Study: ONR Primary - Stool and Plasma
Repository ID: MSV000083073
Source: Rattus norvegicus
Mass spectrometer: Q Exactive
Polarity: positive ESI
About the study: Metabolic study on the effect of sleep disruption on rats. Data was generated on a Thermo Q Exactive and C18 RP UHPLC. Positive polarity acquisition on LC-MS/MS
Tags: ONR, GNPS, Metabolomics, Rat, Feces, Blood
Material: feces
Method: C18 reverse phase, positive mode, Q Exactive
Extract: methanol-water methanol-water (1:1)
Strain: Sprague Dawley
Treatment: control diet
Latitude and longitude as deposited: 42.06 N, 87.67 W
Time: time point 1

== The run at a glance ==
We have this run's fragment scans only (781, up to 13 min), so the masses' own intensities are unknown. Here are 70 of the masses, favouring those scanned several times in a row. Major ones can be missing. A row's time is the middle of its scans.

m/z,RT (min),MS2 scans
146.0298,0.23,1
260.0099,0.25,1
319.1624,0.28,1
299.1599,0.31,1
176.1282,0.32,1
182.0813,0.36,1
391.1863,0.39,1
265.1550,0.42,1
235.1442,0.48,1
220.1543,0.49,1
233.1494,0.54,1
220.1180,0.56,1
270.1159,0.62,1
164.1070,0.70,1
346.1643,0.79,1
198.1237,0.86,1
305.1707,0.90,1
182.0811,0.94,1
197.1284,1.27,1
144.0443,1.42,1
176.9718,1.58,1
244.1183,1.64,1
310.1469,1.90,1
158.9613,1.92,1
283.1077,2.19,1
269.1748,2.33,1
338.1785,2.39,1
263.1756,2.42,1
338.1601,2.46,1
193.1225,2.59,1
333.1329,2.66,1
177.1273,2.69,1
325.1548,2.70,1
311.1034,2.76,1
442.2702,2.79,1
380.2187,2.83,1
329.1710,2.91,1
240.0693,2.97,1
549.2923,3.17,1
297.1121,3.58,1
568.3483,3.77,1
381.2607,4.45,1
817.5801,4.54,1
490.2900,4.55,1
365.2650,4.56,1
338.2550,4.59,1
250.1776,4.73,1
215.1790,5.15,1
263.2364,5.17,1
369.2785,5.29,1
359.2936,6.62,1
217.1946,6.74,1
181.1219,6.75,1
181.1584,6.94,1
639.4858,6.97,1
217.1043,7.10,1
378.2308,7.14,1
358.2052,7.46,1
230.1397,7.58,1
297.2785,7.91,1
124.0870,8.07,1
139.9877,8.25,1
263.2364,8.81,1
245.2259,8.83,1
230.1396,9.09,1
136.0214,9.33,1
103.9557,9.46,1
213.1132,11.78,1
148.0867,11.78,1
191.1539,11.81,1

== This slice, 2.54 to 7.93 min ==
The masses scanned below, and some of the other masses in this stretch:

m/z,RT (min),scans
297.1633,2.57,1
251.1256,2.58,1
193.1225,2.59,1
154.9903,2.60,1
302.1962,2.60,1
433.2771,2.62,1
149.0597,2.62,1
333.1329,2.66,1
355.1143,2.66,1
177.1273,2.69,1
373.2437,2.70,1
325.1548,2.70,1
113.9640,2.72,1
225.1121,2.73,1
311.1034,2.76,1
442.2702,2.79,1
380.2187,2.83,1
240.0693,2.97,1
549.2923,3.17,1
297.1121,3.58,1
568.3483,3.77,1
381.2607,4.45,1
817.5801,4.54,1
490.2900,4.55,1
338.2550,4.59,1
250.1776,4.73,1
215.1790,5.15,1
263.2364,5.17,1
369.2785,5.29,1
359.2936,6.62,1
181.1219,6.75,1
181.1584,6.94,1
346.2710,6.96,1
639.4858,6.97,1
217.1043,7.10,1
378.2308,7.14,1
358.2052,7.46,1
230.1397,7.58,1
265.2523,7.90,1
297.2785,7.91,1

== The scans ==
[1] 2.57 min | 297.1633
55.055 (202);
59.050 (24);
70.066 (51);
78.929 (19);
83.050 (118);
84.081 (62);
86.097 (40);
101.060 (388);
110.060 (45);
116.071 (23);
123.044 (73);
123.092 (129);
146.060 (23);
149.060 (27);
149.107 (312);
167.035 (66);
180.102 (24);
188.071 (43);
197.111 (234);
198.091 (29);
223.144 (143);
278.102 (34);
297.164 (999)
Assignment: Fragments with one fitting formula: 149.107 C9H13N2+, 123.092 C7H11N2+, 123.044 C7H7O2+, 116.071 C5H10NO2+, 110.060 C6H8NO+, 101.060 C5H9O2+, 86.097 C5H12N+, 84.081 C5H10N+, 83.050 C5H7O+, 70.066 C4H8N+, 59.050 C3H7O+. Tentative formulas, best first: C15H25N2O2S+ 0.14. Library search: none.

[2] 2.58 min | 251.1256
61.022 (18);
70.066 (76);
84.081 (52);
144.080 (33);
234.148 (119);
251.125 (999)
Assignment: Fragments with one fitting formula: 144.080 C10H10N+, 84.081 C5H10N+, 70.066 C4H8N+. No formula scored well. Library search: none.

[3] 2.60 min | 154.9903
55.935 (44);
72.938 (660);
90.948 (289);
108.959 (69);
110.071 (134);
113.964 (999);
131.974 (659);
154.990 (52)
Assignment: Reads as inorganic or metal-containing ion. Confidence 0.80.

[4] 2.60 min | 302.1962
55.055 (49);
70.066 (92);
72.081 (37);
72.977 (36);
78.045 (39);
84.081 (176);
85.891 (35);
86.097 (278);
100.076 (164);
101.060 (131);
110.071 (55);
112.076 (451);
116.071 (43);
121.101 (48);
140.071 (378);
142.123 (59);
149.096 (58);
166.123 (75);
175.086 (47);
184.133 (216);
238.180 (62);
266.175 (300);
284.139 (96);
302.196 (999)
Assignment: Ion C15H28NO5+, likely [M+H]+ of C15H27NO5; structure open. This scan alone may not settle the call. Confidence 0.86.
Peak assignments: 302.196 C15H28NO5+ (precursor) | 266.175 C15H24NO3+ (2 H2O lost) | 238.180 C14H24NO2+ (CH2O2 + H2O lost) | 184.133 C10H18NO2+ | 166.123 C10H16NO+ | 149.096 C10H13O+ | 142.123 C8H16NO+ | 140.071 C7H10NO2+ | 121.101 C9H13+ | 116.071 C5H10NO2+ | 112.076 C6H10NO+ | 101.060 C5H9O2+ | 100.076 C5H10NO+ | 86.097 C5H12N+ | 84.081 C5H10N+ | 72.081 C4H10N+ | 70.066 C4H8N+ | 55.055 C4H7+

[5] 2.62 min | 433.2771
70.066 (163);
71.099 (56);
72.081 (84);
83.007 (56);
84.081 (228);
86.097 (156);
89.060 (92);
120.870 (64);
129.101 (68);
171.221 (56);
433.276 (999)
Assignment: Fragments with one fitting formula: 89.060 C4H9O2+, 86.097 C5H12N+, 84.081 C5H10N+, 72.081 C4H10N+, 70.066 C4H8N+. No formula scored well. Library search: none.

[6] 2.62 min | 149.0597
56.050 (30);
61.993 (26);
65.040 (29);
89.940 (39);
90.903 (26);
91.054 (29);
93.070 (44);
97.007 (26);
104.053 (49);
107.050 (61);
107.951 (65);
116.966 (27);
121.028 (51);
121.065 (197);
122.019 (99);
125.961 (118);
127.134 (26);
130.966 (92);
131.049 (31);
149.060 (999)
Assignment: Ion formula C9H9O2+; adduct and structure open.

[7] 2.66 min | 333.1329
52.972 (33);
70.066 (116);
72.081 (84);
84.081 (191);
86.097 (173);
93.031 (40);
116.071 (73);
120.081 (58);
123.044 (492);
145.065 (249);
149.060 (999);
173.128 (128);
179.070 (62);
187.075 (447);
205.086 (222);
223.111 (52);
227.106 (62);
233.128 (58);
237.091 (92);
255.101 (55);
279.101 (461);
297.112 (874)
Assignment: Precursor loses 2 H2O to 297.112, 3 H2O to 279.101, C6H10O4 to 187.075. Fragments with one fitting formula: 123.044 C7H7O2+, 120.081 C8H10N+, 116.071 C5H10NO2+, 86.097 C5H12N+, 84.081 C5H10N+, 72.081 C4H10N+, 70.066 C4H8N+. No formula scored well. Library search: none.

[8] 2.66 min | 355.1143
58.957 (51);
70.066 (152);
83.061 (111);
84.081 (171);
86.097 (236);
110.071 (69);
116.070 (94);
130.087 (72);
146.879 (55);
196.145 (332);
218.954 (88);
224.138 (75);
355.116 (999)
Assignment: Fragments with one fitting formula: 130.087 C6H12NO2+, 116.070 C5H10NO2+, 110.071 C5H8N3+, 86.097 C5H12N+, 84.081 C5H10N+, 83.061 C4H7N2+, 70.066 C4H8N+. No formula scored well. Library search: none.

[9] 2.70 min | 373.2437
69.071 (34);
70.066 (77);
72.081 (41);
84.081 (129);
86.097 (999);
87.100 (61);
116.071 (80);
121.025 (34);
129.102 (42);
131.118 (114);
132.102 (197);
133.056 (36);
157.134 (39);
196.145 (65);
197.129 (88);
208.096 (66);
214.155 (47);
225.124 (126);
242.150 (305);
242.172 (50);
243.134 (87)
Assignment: [M+H]+ of C17H32N4O5; a weak lead is Gln-Leu-Ile, CCC(C)C(NC(=O)C(CC(C)C)NC(=O)C(N)CCC(N)=O)C(=O)O or something close to it. Confidence 0.51.
Peak assignments: 243.134 C11H19N2O4+ | 242.150 C11H20N3O3+ | 225.124 C11H17N2O3+ | 214.155 C10H20N3O2+ | 197.129 C10H17N2O2+ | 196.145 C10H18N3O+ | 132.102 C6H14NO2+ | 131.118 C6H15N2O+ | 129.102 C6H13N2O+ | 116.071 C5H10NO2+ | 86.097 C5H12N+ | 84.081 C5H10N+ | 72.081 C4H10N+ | 70.066 C4H8N+

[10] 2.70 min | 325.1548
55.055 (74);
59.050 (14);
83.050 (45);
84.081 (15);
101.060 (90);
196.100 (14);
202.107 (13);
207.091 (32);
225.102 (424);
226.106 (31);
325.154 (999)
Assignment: Tentative formulas, best first: C19H21N2O3+ 0.55. If right, neutral C19H20N2O3, [M+H]+. Assuming C19H21N2O3+: peaks explained: 225.102 C14H13N2O+, 207.091 C14H11N2+, 101.060 C5H9O2+, 83.050 C5H7O+, 55.055 C4H7+. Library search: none.

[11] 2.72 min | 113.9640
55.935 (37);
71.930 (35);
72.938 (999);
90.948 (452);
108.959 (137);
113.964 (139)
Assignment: Reads as iron adduct ion (FeC2H4NO+). Confidence 0.97.

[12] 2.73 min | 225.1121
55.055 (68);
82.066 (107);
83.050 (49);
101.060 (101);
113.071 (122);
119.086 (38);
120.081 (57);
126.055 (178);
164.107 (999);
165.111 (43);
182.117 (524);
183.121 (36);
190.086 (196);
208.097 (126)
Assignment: Ion formula probably C12H17O4+. Another ion of the same compound would help confirm this. Some main peaks are unassigned, so the spectrum may be mixed.

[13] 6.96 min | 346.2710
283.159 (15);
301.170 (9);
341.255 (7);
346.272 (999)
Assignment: Ion formula C20H37NNaO2+; adduct and structure open. Another ion of the same compound would help confirm this.

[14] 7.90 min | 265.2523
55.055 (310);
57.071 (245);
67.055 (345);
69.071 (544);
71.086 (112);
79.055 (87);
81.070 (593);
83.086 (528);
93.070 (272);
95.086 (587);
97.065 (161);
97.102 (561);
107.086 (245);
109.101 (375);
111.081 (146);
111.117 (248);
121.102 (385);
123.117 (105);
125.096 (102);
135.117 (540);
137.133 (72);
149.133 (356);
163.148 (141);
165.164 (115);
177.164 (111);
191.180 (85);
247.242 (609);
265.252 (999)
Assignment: Ion formula C18H33O+; adduct and structure open. Confidence 1.00.
Peak assignments: 265.252 C18H33O+ (precursor) | 247.242 C18H31+ (H2O lost) | 191.180 C14H23+ (C4H10O lost) | 177.164 C13H21+ (C5H12O lost) | 165.164 C12H21+ | 163.148 C12H19+ | 149.133 C11H17+ | 137.133 C10H17+ | 135.117 C10H15+ | 125.096 C8H13O+ | 123.117 C9H15+ | 121.102 C9H13+ | 111.117 C8H15+ | 111.081 C7H11O+ | 109.101 C8H13+ | 107.086 C8H11+ | 97.102 C7H13+ | 97.065 C6H9O+ | 95.086 C7H11+ | 93.070 C7H9+ | 83.086 C6H11+ | 81.070 C6H9+ | 79.055 C6H7+ | 71.086 C5H11+ | 69.071 C5H9+ | 67.055 C5H7+ | 57.071 C4H9+ | 55.055 C4H7+

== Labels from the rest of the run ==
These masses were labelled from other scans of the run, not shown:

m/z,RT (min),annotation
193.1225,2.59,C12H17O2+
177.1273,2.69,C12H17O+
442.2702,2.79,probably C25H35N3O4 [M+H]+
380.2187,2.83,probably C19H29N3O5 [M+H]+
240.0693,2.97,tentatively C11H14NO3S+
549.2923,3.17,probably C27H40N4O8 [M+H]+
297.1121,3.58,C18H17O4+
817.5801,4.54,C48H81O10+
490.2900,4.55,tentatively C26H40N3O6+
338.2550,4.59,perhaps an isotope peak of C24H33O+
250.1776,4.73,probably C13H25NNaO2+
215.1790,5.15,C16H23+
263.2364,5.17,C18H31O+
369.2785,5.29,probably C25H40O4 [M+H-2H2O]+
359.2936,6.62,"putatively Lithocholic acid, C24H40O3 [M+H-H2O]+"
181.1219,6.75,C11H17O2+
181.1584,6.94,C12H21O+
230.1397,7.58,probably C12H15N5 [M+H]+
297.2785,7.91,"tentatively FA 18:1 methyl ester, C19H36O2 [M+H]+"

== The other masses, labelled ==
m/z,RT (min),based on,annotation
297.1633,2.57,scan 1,unknown
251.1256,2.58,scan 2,unknown
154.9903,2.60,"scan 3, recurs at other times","probably an inorganic or metal-containing ion (perhaps background, or a peak's tail)"
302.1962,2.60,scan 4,probably C15H27NO5 [M+H]+
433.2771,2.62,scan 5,unknown
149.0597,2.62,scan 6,probably C9H9O2+
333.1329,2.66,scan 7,unknown
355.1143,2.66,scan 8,unknown
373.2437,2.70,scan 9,"tentatively Gln-Leu-Ile or an isomer, C17H32N4O5 [M+H]+"
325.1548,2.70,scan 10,unknown
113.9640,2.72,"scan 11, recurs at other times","probably an iron adduct ion (perhaps background, or a peak's tail)"
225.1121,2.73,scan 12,tentatively C12H17O4+ (the spectrum may be mixed)
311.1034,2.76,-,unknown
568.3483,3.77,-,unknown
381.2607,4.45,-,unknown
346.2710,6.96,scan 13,probably C20H37NNaO2+
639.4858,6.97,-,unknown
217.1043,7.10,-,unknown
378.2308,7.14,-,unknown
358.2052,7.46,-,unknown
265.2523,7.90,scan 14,C18H33O+